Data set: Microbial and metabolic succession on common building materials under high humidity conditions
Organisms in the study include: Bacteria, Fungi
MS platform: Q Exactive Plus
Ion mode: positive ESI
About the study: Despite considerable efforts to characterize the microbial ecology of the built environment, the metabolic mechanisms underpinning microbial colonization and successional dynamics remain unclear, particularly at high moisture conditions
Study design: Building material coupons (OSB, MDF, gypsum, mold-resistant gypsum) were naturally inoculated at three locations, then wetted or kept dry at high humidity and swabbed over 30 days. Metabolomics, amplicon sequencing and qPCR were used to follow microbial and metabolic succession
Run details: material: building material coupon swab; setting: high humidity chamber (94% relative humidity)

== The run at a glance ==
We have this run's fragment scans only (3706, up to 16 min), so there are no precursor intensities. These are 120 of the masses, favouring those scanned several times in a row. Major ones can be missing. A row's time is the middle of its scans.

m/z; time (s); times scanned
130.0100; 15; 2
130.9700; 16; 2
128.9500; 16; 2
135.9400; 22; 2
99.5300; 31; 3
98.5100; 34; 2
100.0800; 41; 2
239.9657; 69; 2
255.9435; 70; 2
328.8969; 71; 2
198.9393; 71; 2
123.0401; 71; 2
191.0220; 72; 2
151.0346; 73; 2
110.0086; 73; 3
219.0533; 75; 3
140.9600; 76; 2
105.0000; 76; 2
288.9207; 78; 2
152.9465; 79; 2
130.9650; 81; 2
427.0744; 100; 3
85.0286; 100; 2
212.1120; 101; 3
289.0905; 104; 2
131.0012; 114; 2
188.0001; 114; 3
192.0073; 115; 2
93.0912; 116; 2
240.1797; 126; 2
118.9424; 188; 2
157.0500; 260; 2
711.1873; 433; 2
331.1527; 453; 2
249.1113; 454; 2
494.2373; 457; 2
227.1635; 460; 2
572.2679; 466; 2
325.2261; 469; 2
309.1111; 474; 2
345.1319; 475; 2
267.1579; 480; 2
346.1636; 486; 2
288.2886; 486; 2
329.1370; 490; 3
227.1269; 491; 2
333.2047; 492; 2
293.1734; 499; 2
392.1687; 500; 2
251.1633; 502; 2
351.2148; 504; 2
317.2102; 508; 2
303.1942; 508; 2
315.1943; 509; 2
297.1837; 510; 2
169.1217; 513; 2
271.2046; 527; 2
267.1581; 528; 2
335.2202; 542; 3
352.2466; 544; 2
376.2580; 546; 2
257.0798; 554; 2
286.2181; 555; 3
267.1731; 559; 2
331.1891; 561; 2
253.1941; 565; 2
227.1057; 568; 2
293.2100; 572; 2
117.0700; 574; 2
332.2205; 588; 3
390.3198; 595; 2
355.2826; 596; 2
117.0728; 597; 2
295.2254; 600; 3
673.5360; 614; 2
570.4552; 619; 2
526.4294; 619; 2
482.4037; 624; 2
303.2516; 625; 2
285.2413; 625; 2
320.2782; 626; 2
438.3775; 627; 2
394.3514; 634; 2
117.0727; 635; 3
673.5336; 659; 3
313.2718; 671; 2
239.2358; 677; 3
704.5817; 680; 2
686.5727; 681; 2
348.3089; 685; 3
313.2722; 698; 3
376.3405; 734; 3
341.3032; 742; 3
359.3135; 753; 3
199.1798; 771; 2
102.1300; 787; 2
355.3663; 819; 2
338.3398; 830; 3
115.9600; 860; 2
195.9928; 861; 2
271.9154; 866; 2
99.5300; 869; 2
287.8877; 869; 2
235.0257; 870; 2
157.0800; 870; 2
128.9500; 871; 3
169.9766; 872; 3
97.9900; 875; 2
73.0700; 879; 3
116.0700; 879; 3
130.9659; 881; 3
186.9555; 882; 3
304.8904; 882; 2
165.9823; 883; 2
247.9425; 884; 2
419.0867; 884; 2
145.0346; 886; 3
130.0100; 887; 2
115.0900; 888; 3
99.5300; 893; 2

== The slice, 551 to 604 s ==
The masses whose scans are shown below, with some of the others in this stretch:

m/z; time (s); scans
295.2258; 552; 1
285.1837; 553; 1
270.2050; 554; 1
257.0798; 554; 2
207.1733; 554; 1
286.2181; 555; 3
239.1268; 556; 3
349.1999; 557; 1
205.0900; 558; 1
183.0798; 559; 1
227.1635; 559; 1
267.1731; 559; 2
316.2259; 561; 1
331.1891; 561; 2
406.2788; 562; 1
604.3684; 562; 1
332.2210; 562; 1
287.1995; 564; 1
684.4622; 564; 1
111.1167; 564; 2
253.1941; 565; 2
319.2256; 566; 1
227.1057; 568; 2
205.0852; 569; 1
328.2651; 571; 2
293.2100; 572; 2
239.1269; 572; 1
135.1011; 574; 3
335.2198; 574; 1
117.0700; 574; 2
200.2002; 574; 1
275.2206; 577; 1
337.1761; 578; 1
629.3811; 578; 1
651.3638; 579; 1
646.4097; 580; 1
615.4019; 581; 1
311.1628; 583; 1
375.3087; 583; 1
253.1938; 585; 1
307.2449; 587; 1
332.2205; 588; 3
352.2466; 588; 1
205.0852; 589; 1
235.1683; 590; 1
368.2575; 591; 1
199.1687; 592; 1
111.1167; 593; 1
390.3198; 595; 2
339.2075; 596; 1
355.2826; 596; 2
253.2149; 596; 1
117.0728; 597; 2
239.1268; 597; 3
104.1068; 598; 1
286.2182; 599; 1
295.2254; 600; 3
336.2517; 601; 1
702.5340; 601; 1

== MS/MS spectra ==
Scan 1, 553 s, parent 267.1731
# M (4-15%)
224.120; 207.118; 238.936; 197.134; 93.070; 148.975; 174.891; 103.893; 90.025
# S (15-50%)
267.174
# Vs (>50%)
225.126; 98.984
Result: Ion formula C19H23O+; adduct and structure open. May be an in-source fragment.
Peak formulas, by exact mass: 93.070 = C7H9+; 224.120 = C16H16O+•; 225.126 = C16H17O+ (loss of C3H6); 267.174 = precursor

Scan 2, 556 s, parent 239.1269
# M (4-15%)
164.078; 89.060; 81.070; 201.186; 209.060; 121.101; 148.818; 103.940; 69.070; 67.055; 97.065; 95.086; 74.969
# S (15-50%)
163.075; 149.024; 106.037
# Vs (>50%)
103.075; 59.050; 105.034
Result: Ion C13H19O4+, likely [M+H]+ of C13H18O4; structure open.
Peak formulas, by exact mass: 59.050 = C3H7O+; 67.055 = C5H7+; 69.070 = C5H9+; 81.070 = C6H9+; 89.060 = C4H9O2+; 95.086 = C7H11+; 97.065 = C6H9O+; 103.075 = C5H11O2+; 105.034 = C7H5O+; 121.101 = C9H13+; 163.075 = C10H11O2+ (loss of C3H8O2)
Candidates for C13H18O4 [M+H]+, with the chance of each: 14% 2-[2-(2-methoxyethoxy)ethoxy]-1-phenylethanone, COCCOCCOCC(=O)c1ccccc1; 9% 1-(2-hydroxypropoxy)propan-2-yl benzoate, CC(O)COCC(C)OC(=O)c1ccccc1; 77% other

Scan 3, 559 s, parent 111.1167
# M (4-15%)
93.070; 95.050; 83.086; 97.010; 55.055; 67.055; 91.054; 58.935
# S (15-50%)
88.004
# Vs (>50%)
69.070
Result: Ion formula C8H15+; adduct and structure open.
Peak formulas, by exact mass: 55.055 = C4H7+ (loss of C4H8); 67.055 = C5H7+ (loss of C3H8); 69.070 = C5H9+ (loss of C3H6); 83.086 = C6H11+ (loss of C2H4)

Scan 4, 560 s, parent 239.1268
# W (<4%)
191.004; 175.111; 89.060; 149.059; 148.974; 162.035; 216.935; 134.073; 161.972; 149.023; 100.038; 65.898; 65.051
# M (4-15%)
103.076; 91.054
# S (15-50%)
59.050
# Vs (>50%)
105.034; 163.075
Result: Ion C13H19O4+, likely [M+H]+ of C13H18O4; structure open.
Peak formulas, by exact mass: 59.050 = C3H7O+; 91.054 = C7H7+; 103.076 = C5H11O2+; 105.034 = C7H5O+; 163.075 = C10H11O2+ (loss of C3H8O2)
Candidates for C13H18O4 [M+H]+, with the chance of each: 14% 2-[2-(2-methoxyethoxy)ethoxy]-1-phenylethanone, COCCOCCOCC(=O)c1ccccc1; 9% 1-(2-hydroxypropoxy)propan-2-yl benzoate, CC(O)COCC(C)OC(=O)c1ccccc1; 77% other

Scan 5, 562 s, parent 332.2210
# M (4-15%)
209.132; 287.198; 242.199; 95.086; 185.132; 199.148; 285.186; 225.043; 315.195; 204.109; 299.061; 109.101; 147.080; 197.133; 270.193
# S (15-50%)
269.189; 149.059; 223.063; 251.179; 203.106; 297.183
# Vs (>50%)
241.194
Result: Ion C20H30NO3+, likely [M+NH4]+ of C20H26O3; structure open.
Peak formulas, by exact mass: 95.086 = C7H11+; 109.101 = C8H13+; 147.080 = C10H11O+; 149.059 = C9H9O2+; 185.132 = C14H17+; 197.133 = C15H17+; 199.148 = C15H19+; 203.106 = C13H15O2+; 241.194 = C18H25+ (loss of C2H5NO3); 251.179 = C19H23+; 269.189 = C19H25O+ (loss of CH5NO2); 297.183 = C20H25O2+ (loss of H2O + NH3); 315.195 = C20H27O3+ (loss of NH3)
Candidates for C20H26O3 [M+NH4]+, with the chance of each: 8% CC(C)c1ccc2c(c1)C(=O)C(O)C1C(C)(C=O)CCCC21C; 6% CC(C)c1ccc2c(c1)C(=O)CC1C(C)(OC=O)CCCC21C; 5% CC(C)c1ccc2c(c1)C(=O)CC1C(C)(C(=O)O)CCCC21C; 81% other

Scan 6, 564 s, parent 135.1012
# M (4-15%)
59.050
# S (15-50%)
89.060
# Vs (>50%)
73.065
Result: Ion formula C6H15O3+; adduct and structure open. Likely class: Organooxygen compounds.
Peak formulas, by exact mass: 59.050 = C3H7O+ (loss of C3H8O2); 73.065 = C4H9O+ (loss of C2H6O2); 89.060 = C4H9O2+ (loss of C2H6O)

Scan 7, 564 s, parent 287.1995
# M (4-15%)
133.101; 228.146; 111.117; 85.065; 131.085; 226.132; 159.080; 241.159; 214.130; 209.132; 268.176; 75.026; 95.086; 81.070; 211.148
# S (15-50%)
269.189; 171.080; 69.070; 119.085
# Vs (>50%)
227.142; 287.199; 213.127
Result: Ion formula C19H27O2+; adduct and structure open.
Peak formulas, by exact mass: 69.070 = C5H9+; 81.070 = C6H9+; 85.065 = C5H9O+; 95.086 = C7H11+; 111.117 = C8H15+; 119.085 = C9H11+; 131.085 = C10H11+; 133.101 = C10H13+; 159.080 = C11H11O+; 171.080 = C12H11O+; 209.132 = C16H17+; 211.148 = C16H19+ (loss of C3H8O2); 213.127 = C15H17O+ (loss of C4H10O); 227.142 = C16H19O+ (loss of C3H8O); 241.159 = C17H21O+ (loss of C2H6O); 269.189 = C19H25O+ (loss of H2O); 287.199 = precursor

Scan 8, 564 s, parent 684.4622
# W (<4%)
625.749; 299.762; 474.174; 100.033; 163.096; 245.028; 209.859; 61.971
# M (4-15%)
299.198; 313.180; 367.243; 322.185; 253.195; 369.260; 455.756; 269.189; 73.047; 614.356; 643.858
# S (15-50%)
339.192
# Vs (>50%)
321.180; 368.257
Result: Formula candidates: C35H67NNaO10+, score 0.20. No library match.

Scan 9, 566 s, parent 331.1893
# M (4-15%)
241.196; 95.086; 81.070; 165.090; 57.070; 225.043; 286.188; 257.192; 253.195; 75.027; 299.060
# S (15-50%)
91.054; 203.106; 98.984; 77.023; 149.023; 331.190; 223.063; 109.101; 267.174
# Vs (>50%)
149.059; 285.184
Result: Ion C20H27O4+, likely [M+H]+ of C20H26O4; structure open.
Peak formulas, by exact mass: 57.070 = C4H9+; 77.023 = C2H5O3+; 81.070 = C6H9+; 91.054 = C7H7+; 95.086 = C7H11+; 109.101 = C8H13+; 149.023 = C8H5O3+; 149.059 = C9H9O2+; 165.090 = C10H13O2+; 203.106 = C13H15O2+; 241.196 = C18H25+ (loss of C2H2O4); 253.195 = C19H25+ (loss of CH2O4); 267.174 = C19H23O+ (loss of CH2O2 + H2O); 285.184 = C19H25O2+ (loss of CH2O2); 331.190 = precursor

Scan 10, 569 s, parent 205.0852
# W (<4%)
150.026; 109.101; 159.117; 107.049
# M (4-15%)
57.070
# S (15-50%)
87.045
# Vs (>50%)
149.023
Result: Ion formula C12H13O3+; adduct and structure open.
Peak formulas, by exact mass: 57.070 = C4H9+; 87.045 = C4H7O2+; 149.023 = C8H5O3+ (loss of C4H8)

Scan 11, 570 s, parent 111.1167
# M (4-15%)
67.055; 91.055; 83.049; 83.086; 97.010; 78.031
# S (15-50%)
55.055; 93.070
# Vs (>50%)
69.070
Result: Ion formula C8H15+; adduct and structure open.
Peak formulas, by exact mass: 55.055 = C4H7+ (loss of C4H8); 67.055 = C5H7+ (loss of C3H8); 69.070 = C5H9+ (loss of C3H6); 83.086 = C6H11+ (loss of C2H4)

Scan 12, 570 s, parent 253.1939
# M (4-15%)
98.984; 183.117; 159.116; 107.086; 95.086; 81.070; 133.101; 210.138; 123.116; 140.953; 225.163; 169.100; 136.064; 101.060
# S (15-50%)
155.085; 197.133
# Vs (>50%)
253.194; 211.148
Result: Ion formula C19H25+; adduct and structure open.
Peak formulas, by exact mass: 81.070 = C6H9+; 95.086 = C7H11+; 107.086 = C8H11+; 123.116 = C9H15+; 133.101 = C10H13+; 155.085 = C12H11+ (loss of C7H14); 159.116 = C12H15+ (loss of C7H10); 169.100 = C13H13+ (loss of C6H12); 183.117 = C14H15+ (loss of C5H10); 197.133 = C15H17+ (loss of C4H8); 211.148 = C16H19+ (loss of C3H6); 225.163 = C17H21+ (loss of C2H4); 253.194 = precursor

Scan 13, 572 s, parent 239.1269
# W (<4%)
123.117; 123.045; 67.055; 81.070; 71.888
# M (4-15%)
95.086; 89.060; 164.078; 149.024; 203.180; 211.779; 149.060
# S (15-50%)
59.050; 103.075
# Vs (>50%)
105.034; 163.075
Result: Ion C13H19O4+, likely [M+H]+ of C13H18O4; structure open.
Peak formulas, by exact mass: 59.050 = C3H7O+; 89.060 = C4H9O2+; 95.086 = C7H11+; 103.075 = C5H11O2+; 105.034 = C7H5O+; 149.060 = C9H9O2+ (loss of C4H10O2); 163.075 = C10H11O2+ (loss of C3H8O2)
Candidates for C13H18O4 [M+H]+, with the chance of each: 14% 2-[2-(2-methoxyethoxy)ethoxy]-1-phenylethanone, COCCOCCOCC(=O)c1ccccc1; 9% 1-(2-hydroxypropoxy)propan-2-yl benzoate, CC(O)COCC(C)OC(=O)c1ccccc1; 77% other

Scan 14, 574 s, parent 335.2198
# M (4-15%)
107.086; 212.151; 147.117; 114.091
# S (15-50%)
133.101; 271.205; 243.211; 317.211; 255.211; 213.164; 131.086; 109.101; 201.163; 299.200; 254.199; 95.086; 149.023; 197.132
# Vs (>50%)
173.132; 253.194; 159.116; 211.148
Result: Ion C20H31O4+, likely [M+H]+ of C20H30O4; structure open.
Peak formulas, by exact mass: 95.086 = C7H11+; 107.086 = C8H11+; 109.101 = C8H13+; 131.086 = C10H11+; 133.101 = C10H13+; 147.117 = C11H15+; 149.023 = C8H5O3+; 159.116 = C12H15+; 173.132 = C13H17+; 201.163 = C15H21+; 213.164 = C16H21+; 243.211 = C18H27+ (loss of C2H4O4); 253.194 = C19H25+; 255.211 = C19H27+ (loss of CH4O4); 271.205 = C19H27O+ (loss of CH2O2 + H2O); 299.200 = C20H27O2+ (loss of 2 H2O); 317.211 = C20H29O3+ (loss of H2O)

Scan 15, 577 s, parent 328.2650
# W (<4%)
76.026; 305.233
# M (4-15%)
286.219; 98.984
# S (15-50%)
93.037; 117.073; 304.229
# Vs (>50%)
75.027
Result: Formula C19H37NOS ([M+H]+), rings plus double bonds: 2. No structure assigned.
Peak formulas, by exact mass: 75.027 = C3H7S+; 93.037 = C3H9OS+; 117.073 = C6H13S+; 286.219 = C16H32NOS+ (loss of C3H6)

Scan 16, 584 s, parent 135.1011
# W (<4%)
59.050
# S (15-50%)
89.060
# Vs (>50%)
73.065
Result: Ion formula C6H15O3+; adduct and structure open.
Peak formulas, by exact mass: 73.065 = C4H9O+ (loss of C2H6O2); 89.060 = C4H9O2+ (loss of C2H6O)

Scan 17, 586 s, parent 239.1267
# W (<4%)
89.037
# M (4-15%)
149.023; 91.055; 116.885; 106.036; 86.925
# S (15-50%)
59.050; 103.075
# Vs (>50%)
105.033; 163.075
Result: Ion C13H19O4+, likely [M+H]+ of C13H18O4; structure open.
Peak formulas, by exact mass: 59.050 = C3H7O+; 91.055 = C7H7+; 103.075 = C5H11O2+; 105.033 = C7H5O+; 163.075 = C10H11O2+ (loss of C3H8O2)
Candidates for C13H18O4 [M+H]+, with the chance of each: 14% 2-[2-(2-methoxyethoxy)ethoxy]-1-phenylethanone, COCCOCCOCC(=O)c1ccccc1; 9% 1-(2-hydroxypropoxy)propan-2-yl benzoate, CC(O)COCC(C)OC(=O)c1ccccc1; 77% other

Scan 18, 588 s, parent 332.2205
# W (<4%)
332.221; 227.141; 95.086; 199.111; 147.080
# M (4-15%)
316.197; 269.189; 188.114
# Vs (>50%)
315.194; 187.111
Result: Ion formula C20H30NO3+; adduct and structure open.
Peak formulas, by exact mass: 187.111 = C13H15O+; 269.189 = C19H25O+ (loss of CH5NO2); 315.194 = C20H27O3+ (loss of NH3); 332.221 = precursor

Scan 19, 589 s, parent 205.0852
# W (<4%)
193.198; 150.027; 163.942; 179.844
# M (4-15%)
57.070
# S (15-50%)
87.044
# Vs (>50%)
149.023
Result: Ion formula C12H13O3+; adduct and structure open.
Peak formulas, by exact mass: 57.070 = C4H9+; 87.044 = C4H7O2+; 149.023 = C8H5O3+ (loss of C4H8)

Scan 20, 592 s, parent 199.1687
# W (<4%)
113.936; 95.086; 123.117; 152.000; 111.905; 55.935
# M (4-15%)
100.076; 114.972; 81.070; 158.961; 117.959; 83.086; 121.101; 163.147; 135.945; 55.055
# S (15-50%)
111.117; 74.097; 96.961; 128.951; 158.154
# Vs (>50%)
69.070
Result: Ion C12H23O2+, likely [M+H]+ of C12H22O2; structure open.
Peak formulas, by exact mass: 55.055 = C4H7+; 69.070 = C5H9+; 81.070 = C6H9+; 83.086 = C6H11+; 111.117 = C8H15+ (loss of C4H8O2); 121.101 = C9H13+; 163.147 = C12H19+ (loss of 2 H2O)

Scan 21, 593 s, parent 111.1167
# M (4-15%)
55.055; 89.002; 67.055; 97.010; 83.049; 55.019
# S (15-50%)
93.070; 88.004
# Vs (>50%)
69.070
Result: Ion formula C8H15+; adduct and structure open. May be an in-source fragment.
Peak formulas, by exact mass: 55.055 = C4H7+ (loss of C4H8); 67.055 = C5H7+ (loss of C3H8); 69.070 = C5H9+ (loss of C3H6)

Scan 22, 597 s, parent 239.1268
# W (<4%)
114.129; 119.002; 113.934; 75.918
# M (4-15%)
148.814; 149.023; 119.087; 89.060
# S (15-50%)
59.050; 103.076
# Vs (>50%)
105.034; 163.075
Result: Ion C13H19O4+, likely [M+H]+ of C13H18O4; structure open.
Peak formulas, by exact mass: 59.050 = C3H7O+; 89.060 = C4H9O2+; 103.076 = C5H11O2+; 105.034 = C7H5O+; 163.075 = C10H11O2+ (loss of C3H8O2)
Candidates for C13H18O4 [M+H]+, with the chance of each: 14% 2-[2-(2-methoxyethoxy)ethoxy]-1-phenylethanone, COCCOCCOCC(=O)c1ccccc1; 9% 1-(2-hydroxypropoxy)propan-2-yl benzoate, CC(O)COCC(C)OC(=O)c1ccccc1; 77% other

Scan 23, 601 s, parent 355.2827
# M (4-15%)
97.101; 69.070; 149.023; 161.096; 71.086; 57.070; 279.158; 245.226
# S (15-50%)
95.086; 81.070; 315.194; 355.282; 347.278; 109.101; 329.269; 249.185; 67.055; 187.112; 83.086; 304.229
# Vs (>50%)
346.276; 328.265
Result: Tentative composition C21H39O4+.

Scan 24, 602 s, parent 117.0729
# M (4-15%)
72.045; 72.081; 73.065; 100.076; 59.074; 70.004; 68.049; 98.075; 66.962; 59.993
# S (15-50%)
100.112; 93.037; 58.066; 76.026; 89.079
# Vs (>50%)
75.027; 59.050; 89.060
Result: Tentative composition C6H13S+. A better scan would help confirm this. Much of the strong signal is not assigned to this ion.

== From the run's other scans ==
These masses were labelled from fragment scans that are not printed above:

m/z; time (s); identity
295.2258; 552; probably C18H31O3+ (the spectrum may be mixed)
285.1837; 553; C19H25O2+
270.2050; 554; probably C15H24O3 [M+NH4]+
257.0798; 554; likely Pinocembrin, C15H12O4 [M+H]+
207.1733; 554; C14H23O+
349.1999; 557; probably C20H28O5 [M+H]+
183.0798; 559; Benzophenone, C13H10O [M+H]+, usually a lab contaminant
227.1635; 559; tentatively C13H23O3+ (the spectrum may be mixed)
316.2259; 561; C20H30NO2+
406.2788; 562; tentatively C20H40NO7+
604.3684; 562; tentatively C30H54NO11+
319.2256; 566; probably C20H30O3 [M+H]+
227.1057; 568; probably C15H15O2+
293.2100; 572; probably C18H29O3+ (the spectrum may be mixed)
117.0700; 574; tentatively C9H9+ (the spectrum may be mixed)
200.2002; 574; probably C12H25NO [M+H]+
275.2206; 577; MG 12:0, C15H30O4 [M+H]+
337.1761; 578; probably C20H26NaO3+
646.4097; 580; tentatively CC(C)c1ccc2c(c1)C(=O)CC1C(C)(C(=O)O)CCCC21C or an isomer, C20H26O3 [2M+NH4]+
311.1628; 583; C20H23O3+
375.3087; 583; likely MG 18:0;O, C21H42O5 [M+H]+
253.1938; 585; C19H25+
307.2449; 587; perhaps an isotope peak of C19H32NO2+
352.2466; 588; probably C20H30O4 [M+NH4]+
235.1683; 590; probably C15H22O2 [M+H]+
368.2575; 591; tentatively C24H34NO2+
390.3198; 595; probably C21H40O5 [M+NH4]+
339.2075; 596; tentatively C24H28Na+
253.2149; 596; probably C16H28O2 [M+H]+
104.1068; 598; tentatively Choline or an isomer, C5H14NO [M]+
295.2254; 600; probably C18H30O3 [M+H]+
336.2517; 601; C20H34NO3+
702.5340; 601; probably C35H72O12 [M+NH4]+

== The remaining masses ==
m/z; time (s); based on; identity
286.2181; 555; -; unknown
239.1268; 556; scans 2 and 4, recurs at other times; probably C13H18O4 [M+H]+ (perhaps background, or a peak's tail)
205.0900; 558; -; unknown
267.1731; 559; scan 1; probably C19H23O+
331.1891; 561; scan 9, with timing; probably [M+H-H2O]+ of the molecule that gives 349.1999 (C20H28O5)
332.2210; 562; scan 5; probably C20H26O3 [M+NH4]+
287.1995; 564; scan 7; C19H27O2+
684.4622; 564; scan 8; unknown
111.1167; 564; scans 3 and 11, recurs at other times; C8H15+ (perhaps background, or a peak's tail)
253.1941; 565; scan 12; C19H25+
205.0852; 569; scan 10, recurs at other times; C12H13O3+ (perhaps background, or a peak's tail)
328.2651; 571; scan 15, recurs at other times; probably C19H37NOS [M+H]+ (perhaps background, or a peak's tail)
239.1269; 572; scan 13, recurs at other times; probably C13H18O4 [M+H]+ (perhaps background, or a peak's tail)
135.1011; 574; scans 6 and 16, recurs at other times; C6H15O3+ (perhaps background, or a peak's tail)
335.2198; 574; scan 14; probably C20H30O4 [M+H]+
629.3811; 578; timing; probably [2M+H]+ of the molecule that gives 646.4097 (tentatively CC(C)c1ccc2c(c1)C(=O)CC1C(C)(C(=O)O)CCCC21C or an isomer)
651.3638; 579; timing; probably [2M+Na]+ of the molecule that gives 646.4097 (tentatively CC(C)c1ccc2c(c1)C(=O)CC1C(C)(C(=O)O)CCCC21C or an isomer)
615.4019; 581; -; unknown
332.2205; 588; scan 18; C20H30NO3+
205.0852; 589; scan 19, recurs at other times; C12H13O3+ (perhaps background, or a peak's tail)
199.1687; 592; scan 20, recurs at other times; probably C12H22O2 [M+H]+ (perhaps background, or a peak's tail)
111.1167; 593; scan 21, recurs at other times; C8H15+ (perhaps background, or a peak's tail)
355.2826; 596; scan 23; tentatively C21H39O4+
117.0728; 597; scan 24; tentatively C6H13S+ (the spectrum may be mixed)
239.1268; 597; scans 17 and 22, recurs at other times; probably C13H18O4 [M+H]+ (perhaps background, or a peak's tail)
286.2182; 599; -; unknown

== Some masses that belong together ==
- At 557 s, 2 masses probably come from one molecule, C20H28O5: 349.1999 [M+H]+ and 331.1891 [M+H-H2O]+.
- At 580 s, 3 masses probably come from one molecule, tentatively CC(C)c1ccc2c(c1)C(=O)CC1C(C)(C(=O)O)CCCC21C or an isomer (C20H26O3): 646.4097 [2M+NH4]+, 629.3811 [2M+H]+ and 651.3638 [2M+Na]+.